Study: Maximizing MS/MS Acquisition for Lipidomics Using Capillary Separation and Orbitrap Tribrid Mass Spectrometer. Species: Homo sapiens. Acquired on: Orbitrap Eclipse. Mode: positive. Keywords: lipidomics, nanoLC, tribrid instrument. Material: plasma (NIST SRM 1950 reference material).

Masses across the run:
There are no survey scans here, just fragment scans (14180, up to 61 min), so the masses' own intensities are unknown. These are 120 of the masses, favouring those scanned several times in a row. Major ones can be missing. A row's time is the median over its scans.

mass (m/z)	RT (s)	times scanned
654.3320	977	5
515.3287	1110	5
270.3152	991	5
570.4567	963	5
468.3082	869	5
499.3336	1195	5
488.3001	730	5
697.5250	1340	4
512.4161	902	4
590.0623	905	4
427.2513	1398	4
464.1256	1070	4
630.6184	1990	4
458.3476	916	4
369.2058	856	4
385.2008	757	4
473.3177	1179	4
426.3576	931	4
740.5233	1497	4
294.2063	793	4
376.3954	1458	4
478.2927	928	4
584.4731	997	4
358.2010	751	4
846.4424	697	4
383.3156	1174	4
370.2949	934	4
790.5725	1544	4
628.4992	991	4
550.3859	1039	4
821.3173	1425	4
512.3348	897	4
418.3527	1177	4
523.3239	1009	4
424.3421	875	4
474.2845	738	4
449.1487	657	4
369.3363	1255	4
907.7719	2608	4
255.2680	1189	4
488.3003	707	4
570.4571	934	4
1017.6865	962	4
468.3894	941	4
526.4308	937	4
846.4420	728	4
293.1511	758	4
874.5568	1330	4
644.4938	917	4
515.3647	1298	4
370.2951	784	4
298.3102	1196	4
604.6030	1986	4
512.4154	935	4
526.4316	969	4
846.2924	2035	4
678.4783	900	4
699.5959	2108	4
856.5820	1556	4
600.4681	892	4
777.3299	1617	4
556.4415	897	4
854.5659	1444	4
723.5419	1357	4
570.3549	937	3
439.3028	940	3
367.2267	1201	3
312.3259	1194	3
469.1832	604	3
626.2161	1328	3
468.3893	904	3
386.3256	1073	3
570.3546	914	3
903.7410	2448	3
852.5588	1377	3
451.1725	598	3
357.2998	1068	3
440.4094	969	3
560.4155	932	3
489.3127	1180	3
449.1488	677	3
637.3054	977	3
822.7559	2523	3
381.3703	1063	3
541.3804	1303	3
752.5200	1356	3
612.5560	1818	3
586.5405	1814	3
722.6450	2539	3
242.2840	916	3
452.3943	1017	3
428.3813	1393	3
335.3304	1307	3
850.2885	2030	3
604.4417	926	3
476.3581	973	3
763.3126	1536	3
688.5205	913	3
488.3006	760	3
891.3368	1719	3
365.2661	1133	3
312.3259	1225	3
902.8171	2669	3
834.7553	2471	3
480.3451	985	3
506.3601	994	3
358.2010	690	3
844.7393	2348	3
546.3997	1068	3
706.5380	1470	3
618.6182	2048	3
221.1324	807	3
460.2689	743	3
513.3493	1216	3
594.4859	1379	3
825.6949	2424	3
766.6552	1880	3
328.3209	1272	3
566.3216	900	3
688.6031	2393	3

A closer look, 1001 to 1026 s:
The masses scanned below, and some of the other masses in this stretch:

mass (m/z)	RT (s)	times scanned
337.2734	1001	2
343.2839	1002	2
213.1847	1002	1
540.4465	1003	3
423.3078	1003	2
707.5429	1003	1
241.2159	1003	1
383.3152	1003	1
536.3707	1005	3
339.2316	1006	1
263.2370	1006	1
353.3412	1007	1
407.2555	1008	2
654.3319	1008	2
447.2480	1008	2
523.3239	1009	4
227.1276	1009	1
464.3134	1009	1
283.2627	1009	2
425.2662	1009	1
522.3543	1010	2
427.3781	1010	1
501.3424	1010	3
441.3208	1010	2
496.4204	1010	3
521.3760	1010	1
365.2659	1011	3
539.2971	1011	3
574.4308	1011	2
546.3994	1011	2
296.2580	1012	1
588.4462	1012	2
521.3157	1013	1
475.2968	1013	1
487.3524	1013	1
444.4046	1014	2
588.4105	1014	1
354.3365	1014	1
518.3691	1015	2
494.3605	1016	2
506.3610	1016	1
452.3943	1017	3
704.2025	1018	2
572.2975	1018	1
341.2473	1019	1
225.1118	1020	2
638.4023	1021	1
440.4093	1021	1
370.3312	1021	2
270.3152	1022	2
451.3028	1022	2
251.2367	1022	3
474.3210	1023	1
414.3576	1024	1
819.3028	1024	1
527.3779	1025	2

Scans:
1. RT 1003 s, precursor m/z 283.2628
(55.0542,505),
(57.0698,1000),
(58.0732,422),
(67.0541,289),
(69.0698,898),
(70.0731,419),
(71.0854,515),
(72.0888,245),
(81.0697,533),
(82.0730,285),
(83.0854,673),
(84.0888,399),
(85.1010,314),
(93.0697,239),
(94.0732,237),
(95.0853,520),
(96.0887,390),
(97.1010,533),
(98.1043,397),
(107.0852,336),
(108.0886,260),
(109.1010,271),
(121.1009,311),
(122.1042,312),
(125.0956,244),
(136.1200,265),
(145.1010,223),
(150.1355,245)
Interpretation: The ion is C18H35O2+.
Annotated peaks: 55.0542 C4H7+; 57.0698 C4H9+; 67.0541 C5H7+; 69.0698 C5H9+; 71.0854 C5H11+; 81.0697 C6H9+; 83.0854 C6H11+; 85.1010 C6H13+; 93.0697 C7H9+; 95.0853 C7H11+; 97.1010 C7H13+; 107.0852 C8H11+; 109.1010 C8H13+; 121.1009 C9H13+; 125.0956 C8H13O+

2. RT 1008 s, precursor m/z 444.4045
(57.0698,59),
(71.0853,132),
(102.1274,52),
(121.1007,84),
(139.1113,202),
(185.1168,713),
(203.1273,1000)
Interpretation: Likely formula C26H50O4 ([M+NH4]+, ion C26H54NO4+). Likely class: Fatty Acyls.
Structure candidates for C26H50O4 [M+NH4]+, most likely first: bis (2ethylhexyl) sebacate, CCCCC(CC)COC(=O)CCCCCCCCC(=O)OCC(CC)CCCC 0.22; Dioctyl sebacate, CCCCCCCCOC(=O)CCCCCCCCC(=O)OCCCCCCCC 0.08; other 0.70
Annotated peaks: 57.0698 C4H9+; 71.0853 C5H11+; 121.1007 C9H13+; 139.1113 C9H15O+; 185.1168 C10H17O3+; 203.1273 C10H19O4+

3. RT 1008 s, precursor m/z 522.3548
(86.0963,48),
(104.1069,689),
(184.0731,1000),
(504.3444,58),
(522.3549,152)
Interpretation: Level 3: LPC 18:1 | C26H52NO7P | [M+H]+.
Annotated peaks: 86.0963 C5H12N+; 104.1069 C5H14NO+; 184.0731 C5H15NO4P+; 504.3444 C26H51NO6P+ (loss of H2O); 522.3549 C26H53NO7P+ (precursor)

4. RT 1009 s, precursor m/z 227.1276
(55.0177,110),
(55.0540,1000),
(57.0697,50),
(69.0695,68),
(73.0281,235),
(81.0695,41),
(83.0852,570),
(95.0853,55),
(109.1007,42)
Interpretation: Likely formula C12H18O4 ([M+H]+, ion C12H19O4+).
Structure candidates for C12H18O4 [M+H]+, most likely first: 1,6-Bis(acryloyloxy)hexane, C=CC(=O)OCCCCCCOC(=O)C=C 0.48; (3-methyl-5-prop-2-enoyloxypentyl) prop-2-enoate, C=CC(=O)OCCC(C)CCOC(=O)C=C 0.07; 2-prop-2-enoyloxyhexyl prop-2-enoate, C=CC(=O)OCC(CCCC)OC(=O)C=C 0.04; 5-prop-2-enoyloxyhexyl prop-2-enoate, C=CC(=O)OCCCCC(C)OC(=O)C=C 0.04; other 0.37
Annotated peaks: 55.0177 C3H3O+; 55.0540 C4H7+; 57.0697 C4H9+; 69.0695 C5H9+; 73.0281 C3H5O2+; 81.0695 C6H9+; 83.0852 C6H11+; 95.0853 C7H11+; 109.1007 C8H13+

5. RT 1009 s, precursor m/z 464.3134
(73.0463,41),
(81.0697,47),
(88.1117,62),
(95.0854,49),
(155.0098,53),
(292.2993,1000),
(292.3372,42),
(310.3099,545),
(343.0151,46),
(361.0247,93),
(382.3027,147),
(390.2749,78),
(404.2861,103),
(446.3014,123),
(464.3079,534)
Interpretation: C23H46NO6P, [M+H]+: LPE O-18:2 or an isomer (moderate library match). The chain is known only by its carbons and double bonds. Belongs to ether lysophosphatidylethanolamine.
Annotated peaks: 81.0697 C6H9+; 95.0854 C7H11+; 155.0098 C3H8O5P+; 292.2993 C20H38N+; 310.3099 C20H40NO+; 446.3014 C23H45NO5P+ (loss of H2O); 464.3079 C23H47NO6P+ (precursor)

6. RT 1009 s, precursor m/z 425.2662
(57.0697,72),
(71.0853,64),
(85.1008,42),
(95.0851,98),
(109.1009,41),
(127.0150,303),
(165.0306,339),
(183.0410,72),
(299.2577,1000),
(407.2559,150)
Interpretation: Likely formula C20H41O7P ([M+H]+, ion C20H42O7P+). Likely class: Glycerophospholipids.
Structure candidates for C20H41O7P [M+H]+, most likely first: CCCCCCCCCCCCCCC(=O)OCC(O)COP(=O)(OC)OC (in silico) 0.14; CCC(C)CCCCCCCCCCC(=O)OCC(O)COP(=O)(OC)OC 0.11; COP(=O)(OC)OCC(O)COC(=O)CCCCCCCCCCCC(C)C 0.05; other 0.70
Annotated peaks: 57.0697 C4H9+; 71.0853 C5H11+; 85.1008 C6H13+; 95.0851 C7H11+; 109.1009 C8H13+; 127.0150 C2H8O4P+; 165.0306 C5H10O4P+; 183.0410 C5H12O5P+; 299.2577 C18H35O3+; 407.2559 C20H40O6P+ (loss of H2O)

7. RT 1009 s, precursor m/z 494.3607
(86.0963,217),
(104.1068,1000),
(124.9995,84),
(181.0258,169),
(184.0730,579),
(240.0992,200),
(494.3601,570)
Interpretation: Likely formula C25H52NO6P ([M+H]+, ion C25H53NO6P+). Likely class: Glycerophospholipids.
Annotated peaks: 86.0963 C5H12N+; 104.1068 C5H14NO+; 124.9995 C2H6O4P+; 181.0258 C5H10O5P+; 184.0730 C5H15NO4P+; 240.0992 C8H19NO5P+; 494.3601 C25H53NO6P+ (precursor)

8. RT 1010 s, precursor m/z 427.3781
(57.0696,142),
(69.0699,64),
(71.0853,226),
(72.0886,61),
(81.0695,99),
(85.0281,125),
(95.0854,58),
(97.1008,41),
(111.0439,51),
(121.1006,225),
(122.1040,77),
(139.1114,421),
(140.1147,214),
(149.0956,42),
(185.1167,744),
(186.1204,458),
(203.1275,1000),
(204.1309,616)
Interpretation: Likely formula C26H50O4 ([M+H]+, ion C26H51O4+). Likely class: Fatty Acyls.
Structure candidates for C26H50O4 [M+H]+, most likely first: bis (2ethylhexyl) sebacate, CCCCC(CC)COC(=O)CCCCCCCCC(=O)OCC(CC)CCCC 0.10; Dioctyl sebacate, CCCCCCCCOC(=O)CCCCCCCCC(=O)OCCCCCCCC 0.10; bis(6-methylheptyl) decanedioate, CC(C)CCCCCOC(=O)CCCCCCCCC(=O)OCCCCCC(C)C 0.03; other 0.77
Annotated peaks: 57.0696 C4H9+; 69.0699 C5H9+; 71.0853 C5H11+; 81.0695 C6H9+; 85.0281 C4H5O2+; 95.0854 C7H11+; 97.1008 C7H13+; 111.0439 C6H7O2+; 121.1006 C9H13+; 139.1114 C9H15O+; 149.0956 C10H13O+; 185.1167 C10H17O3+; 203.1275 C10H19O4+

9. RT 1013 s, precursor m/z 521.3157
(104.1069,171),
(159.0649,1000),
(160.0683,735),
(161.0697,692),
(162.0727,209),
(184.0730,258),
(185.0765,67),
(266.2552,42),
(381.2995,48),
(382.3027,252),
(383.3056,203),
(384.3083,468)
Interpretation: Low-mass fragments fit 159.0649 C7H11O4+, 104.1069 C5H14NO+. Possible markers: 104.1069 (choline).

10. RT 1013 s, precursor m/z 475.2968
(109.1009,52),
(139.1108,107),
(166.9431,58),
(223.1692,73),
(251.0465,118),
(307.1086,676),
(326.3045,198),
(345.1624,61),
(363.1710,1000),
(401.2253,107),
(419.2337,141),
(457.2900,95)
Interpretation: Likely formula C28H43O4P ([M+H]+, ion C28H44O4P+). Likely class: Organic phosphoric acids and derivatives.
Structure candidates for C28H43O4P [M+H]+, most likely first: bis(2,4-ditert-butylphenyl) hydrogen phosphate, CC(C)(C)c1ccc(OP(=O)(O)Oc2ccc(C(C)(C)C)cc2C(C)(C)C)c(C(C)(C)C)c1 0.34; other 0.66
Annotated peaks: 109.1009 C8H13+; 139.1108 C9H15O+; 251.0465 C12H12O4P+; 307.1086 C16H20O4P+; 363.1710 C20H28O4P+; 419.2337 C24H36O4P+ (loss of C4H8)

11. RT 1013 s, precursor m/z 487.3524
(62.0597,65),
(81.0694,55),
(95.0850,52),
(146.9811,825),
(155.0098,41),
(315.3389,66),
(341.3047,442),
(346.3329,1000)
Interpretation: Mass differences fit C2H8NO4P to 346.3329. Low-mass fragments fit 95.0850 C7H11+, 81.0694 C6H9+, 62.0597 C2H8NO+.

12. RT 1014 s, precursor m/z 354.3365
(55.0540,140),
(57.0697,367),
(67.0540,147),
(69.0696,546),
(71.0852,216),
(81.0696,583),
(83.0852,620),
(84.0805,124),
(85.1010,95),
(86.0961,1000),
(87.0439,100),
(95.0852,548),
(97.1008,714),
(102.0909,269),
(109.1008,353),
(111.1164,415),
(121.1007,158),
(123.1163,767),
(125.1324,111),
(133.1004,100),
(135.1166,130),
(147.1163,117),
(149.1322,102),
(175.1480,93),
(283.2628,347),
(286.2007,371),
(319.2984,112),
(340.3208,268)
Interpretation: The ion is C22H44NO2+.
Annotated peaks: 55.0540 C4H7+; 57.0697 C4H9+; 67.0540 C5H7+; 69.0696 C5H9+; 71.0852 C5H11+; 81.0696 C6H9+; 83.0852 C6H11+; 84.0805 C5H10N+; 85.1010 C6H13+; 86.0961 C5H12N+; 87.0439 C4H7O2+; 95.0852 C7H11+; 97.1008 C7H13+; 102.0909 C5H12NO+; 109.1008 C8H13+; 111.1164 C8H15+; 121.1007 C9H13+; 123.1163 C9H15+; 125.1324 C9H17+; 133.1004 C10H13+; 135.1166 C10H15+; 147.1163 C11H15+; 149.1322 C11H17+; 175.1480 C13H19+; 283.2628 C18H35O2+ (loss of C4H9N); 319.2984 C22H39O+ (loss of H2O + NH3); 340.3208 C21H42NO2+ (loss of CH2)

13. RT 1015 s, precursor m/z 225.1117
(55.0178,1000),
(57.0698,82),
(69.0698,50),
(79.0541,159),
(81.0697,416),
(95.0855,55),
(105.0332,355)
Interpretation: Likely formula C12H16O4 ([M+H]+, ion C12H17O4+).
Structure candidates for C12H16O4 [M+H]+, most likely first: (2-prop-2-enoyloxycyclohexyl) prop-2-enoate, C=CC(=O)OC1CCCCC1OC(=O)C=C 0.08; (4-prop-2-enoyloxycyclohexyl) prop-2-enoate, C=CC(=O)OC1CCC(OC(=O)C=C)CC1 0.08; (3-prop-2-enoyloxycyclohexyl) prop-2-enoate, C=CC(=O)OC1CCCC(OC(=O)C=C)C1 0.03; other 0.81
Annotated peaks: 55.0178 C3H3O+; 57.0698 C4H9+; 69.0698 C5H9+; 79.0541 C6H7+; 81.0697 C6H9+; 95.0855 C7H11+; 105.0332 C7H5O+

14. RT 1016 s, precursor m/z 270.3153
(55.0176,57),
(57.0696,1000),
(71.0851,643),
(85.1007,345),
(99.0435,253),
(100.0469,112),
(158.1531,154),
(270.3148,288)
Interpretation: The ion is C18H40N+. Likely class: Organonitrogen compounds.
Annotated peaks: 57.0696 C4H9+; 71.0851 C5H11+; 85.1007 C6H13+; 270.3148 C18H40N+ (precursor)

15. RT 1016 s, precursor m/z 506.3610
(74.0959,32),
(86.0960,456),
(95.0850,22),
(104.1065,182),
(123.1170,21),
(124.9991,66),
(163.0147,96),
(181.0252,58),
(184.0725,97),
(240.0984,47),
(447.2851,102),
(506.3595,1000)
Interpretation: The ion is C26H53NO6P+. Likely class: Glycerophospholipids.
Annotated peaks: 74.0959 C4H12N+; 86.0960 C5H12N+; 95.0850 C7H11+; 104.1065 C5H14NO+; 123.1170 C9H15+; 124.9991 C2H6O4P+; 163.0147 C5H8O4P+; 181.0252 C5H10O5P+; 184.0725 C5H15NO4P+; 240.0984 C8H19NO5P+; 447.2851 C23H44O6P+ (loss of C3H9N); 506.3595 C26H53NO6P+ (precursor)

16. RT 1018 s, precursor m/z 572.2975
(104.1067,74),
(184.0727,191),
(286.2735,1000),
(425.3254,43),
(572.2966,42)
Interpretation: Ranked ion formulas (unconfirmed): C28H47NO9P+, score 0.62. Top candidate: [M+H]+ of C28H46NO9P. Under C28H47NO9P+: assigned product ions: 425.3254 C25H45O5+, 286.2735 C17H36NO2+, 184.0727 C5H15NO4P+, 104.1067 C5H14NO+.

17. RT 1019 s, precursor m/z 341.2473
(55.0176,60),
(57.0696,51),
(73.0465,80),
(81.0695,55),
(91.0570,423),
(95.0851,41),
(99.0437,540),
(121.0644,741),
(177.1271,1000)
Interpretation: Likely formula C23H32O2 ([M+H]+, ion C23H33O2+). Likely class: Benzene and substituted derivatives.
Structure candidates for C23H32O2 [M+H]+, most likely first: 2,2`-Methylenebis(6-tert-butyl-p-cresol), Cc1cc(Cc2cc(C)cc(C(C)(C)C)c2O)c(O)c(C(C)(C)C)c1 0.38; Cc1cc(O)c(C(C)(C)C)cc1Cc1cc(C(C)(C)C)c(O)cc1C 0.16; Cc1cc(Cc2cc(C)c(O)c(C(C)(C)C)c2)cc(C(C)(C)C)c1O 0.08; Cc1ccc(O)c(C(C)(C)C)c1Cc1c(C)ccc(O)c1C(C)(C)C 0.06; Cc1cc(Cc2cc(C)c(O)cc2C(C)(C)C)c(C(C)(C)C)cc1O 0.06; other 0.26
Annotated peaks: 55.0176 C3H3O+; 57.0696 C4H9+; 81.0695 C6H9+; 95.0851 C7H11+; 99.0437 C5H7O2+; 121.0644 C8H9O+; 177.1271 C12H17O+

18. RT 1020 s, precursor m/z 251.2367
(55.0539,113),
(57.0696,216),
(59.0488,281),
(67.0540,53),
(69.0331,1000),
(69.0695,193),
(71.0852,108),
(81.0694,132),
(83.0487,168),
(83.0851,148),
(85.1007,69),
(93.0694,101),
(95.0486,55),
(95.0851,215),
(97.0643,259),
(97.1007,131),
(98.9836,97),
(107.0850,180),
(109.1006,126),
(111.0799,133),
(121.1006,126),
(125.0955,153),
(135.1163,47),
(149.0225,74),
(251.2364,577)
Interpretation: The ion is C17H31O+.
Annotated peaks: 55.0539 C4H7+; 57.0696 C4H9+; 59.0488 C3H7O+; 67.0540 C5H7+; 69.0331 C4H5O+; 69.0695 C5H9+; 71.0852 C5H11+; 81.0694 C6H9+; 83.0487 C5H7O+; 83.0851 C6H11+; 85.1007 C6H13+; 93.0694 C7H9+; 95.0486 C6H7O+; 95.0851 C7H11+; 97.0643 C6H9O+; 97.1007 C7H13+; 107.0850 C8H11+; 109.1006 C8H13+; 111.0799 C7H11O+; 121.1006 C9H13+; 125.0955 C8H13O+; 135.1163 C10H15+; 251.2364 C17H31O+ (precursor)

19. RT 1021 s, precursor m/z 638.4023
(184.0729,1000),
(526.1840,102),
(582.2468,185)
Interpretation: Tentatively the lipid PC 23:1;O2 (C31H60NO10P, [M+H]+).
Annotated peaks: 184.0729 C5H15NO4P+

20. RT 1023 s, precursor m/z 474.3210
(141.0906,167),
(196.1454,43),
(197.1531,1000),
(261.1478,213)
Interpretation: Ion formula probably C28H44NO5+.
Annotated peaks: 141.0906 C8H13O2+; 197.1531 C12H21O2+; 261.1478 C16H21O3+

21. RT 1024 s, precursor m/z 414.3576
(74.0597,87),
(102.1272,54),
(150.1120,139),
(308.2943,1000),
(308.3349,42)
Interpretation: The ion is C24H48NO4+. Likely class: Carboxylic acids and derivatives.
Annotated peaks: 74.0597 C3H8NO+; 102.1272 C6H16N+; 150.1120 C6H16NO3+; 308.2943 C20H38NO+

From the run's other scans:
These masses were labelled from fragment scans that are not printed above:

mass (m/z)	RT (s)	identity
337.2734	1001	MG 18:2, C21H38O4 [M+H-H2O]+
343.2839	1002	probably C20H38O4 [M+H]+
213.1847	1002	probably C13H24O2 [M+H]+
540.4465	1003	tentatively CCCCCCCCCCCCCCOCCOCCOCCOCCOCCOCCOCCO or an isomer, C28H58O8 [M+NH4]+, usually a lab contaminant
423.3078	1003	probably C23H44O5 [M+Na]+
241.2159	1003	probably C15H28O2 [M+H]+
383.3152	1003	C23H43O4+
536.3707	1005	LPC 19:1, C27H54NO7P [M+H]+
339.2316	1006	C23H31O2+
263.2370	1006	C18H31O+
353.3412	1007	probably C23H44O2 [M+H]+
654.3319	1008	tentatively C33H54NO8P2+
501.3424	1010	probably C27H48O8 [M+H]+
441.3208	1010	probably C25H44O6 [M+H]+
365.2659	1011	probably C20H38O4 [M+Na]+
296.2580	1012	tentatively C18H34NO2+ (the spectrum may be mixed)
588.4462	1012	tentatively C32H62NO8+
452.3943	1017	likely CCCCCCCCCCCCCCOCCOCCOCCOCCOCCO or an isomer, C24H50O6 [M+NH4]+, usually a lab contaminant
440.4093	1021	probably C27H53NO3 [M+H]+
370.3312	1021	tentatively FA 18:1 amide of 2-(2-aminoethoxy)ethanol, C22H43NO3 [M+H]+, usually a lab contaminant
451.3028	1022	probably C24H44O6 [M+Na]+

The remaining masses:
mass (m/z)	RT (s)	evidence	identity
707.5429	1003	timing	probably [2M+Na]+ of the molecule that gives 343.2839 (C20H38O4)
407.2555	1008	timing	probably [M+H-H2O]+ of the molecule that gives 425.2662 (C20H41O7P)
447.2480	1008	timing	probably [M+Na]+ of the molecule that gives 425.2662 (C20H41O7P)
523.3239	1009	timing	probably [M+Na]+ of the molecule that gives 501.3424 (C27H48O8)
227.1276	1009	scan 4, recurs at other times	probably C12H18O4 [M+H]+ (perhaps background, or a peak's tail)
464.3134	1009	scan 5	tentatively LPE O-18:2 or an isomer, C23H46NO6P [M+H]+
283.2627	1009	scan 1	C18H35O2+
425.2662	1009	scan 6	probably C20H41O7P [M+H]+
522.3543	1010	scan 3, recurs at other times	LPC 18:1, C26H52NO7P [M+H]+ (perhaps background, or a peak's tail)
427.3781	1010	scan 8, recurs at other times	probably C26H50O4 [M+H]+ (perhaps background, or a peak's tail)
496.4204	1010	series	likely an ethoxylated polymer, in a series with steps of C2H4O
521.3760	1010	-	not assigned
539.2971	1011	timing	probably [M+K]+ of the molecule that gives 501.3424 (C27H48O8)
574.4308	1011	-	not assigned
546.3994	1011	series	likely an ethoxylated polymer, in a series with steps of C2H4O
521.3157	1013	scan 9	not assigned
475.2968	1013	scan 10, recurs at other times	probably C28H43O4P [M+H]+ (perhaps background, or a peak's tail)
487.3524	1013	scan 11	not assigned
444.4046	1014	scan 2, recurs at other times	probably C26H50O4 [M+NH4]+ (perhaps background, or a peak's tail)
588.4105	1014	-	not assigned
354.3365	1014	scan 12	C22H44NO2+
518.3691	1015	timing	probably [M+NH4]+ of the molecule that gives 501.3424 (C27H48O8)
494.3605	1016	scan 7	probably C25H52NO6P [M+H]+
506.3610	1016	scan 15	C26H53NO6P+
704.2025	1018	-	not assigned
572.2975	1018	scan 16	not assigned
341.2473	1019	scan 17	probably C23H32O2 [M+H]+
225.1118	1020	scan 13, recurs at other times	probably C12H16O4 [M+H]+ (perhaps background, or a peak's tail)
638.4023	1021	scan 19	tentatively PC 23:1;O2, C31H60NO10P [M+H]+
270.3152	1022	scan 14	C18H40N+
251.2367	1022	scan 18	C17H31O+
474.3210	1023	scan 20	tentatively C28H44NO5+
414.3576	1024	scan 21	C24H48NO4+
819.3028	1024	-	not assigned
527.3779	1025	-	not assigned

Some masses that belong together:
- At 1002 s, 2 masses probably come from one molecule, C20H38O4: 343.2839 [M+H]+ and 707.5429 [2M+Na]+.
- At 1009 s, 3 masses probably come from one molecule, C20H41O7P: 425.2662 [M+H]+, 447.2480 [M+Na]+ and 407.2555 [M+H-H2O]+.
- At 1010 s, 4 masses probably come from one molecule, C27H48O8: 501.3424 [M+H]+, 523.3239 [M+Na]+, 518.3691 [M+NH4]+ and 539.2971 [M+K]+.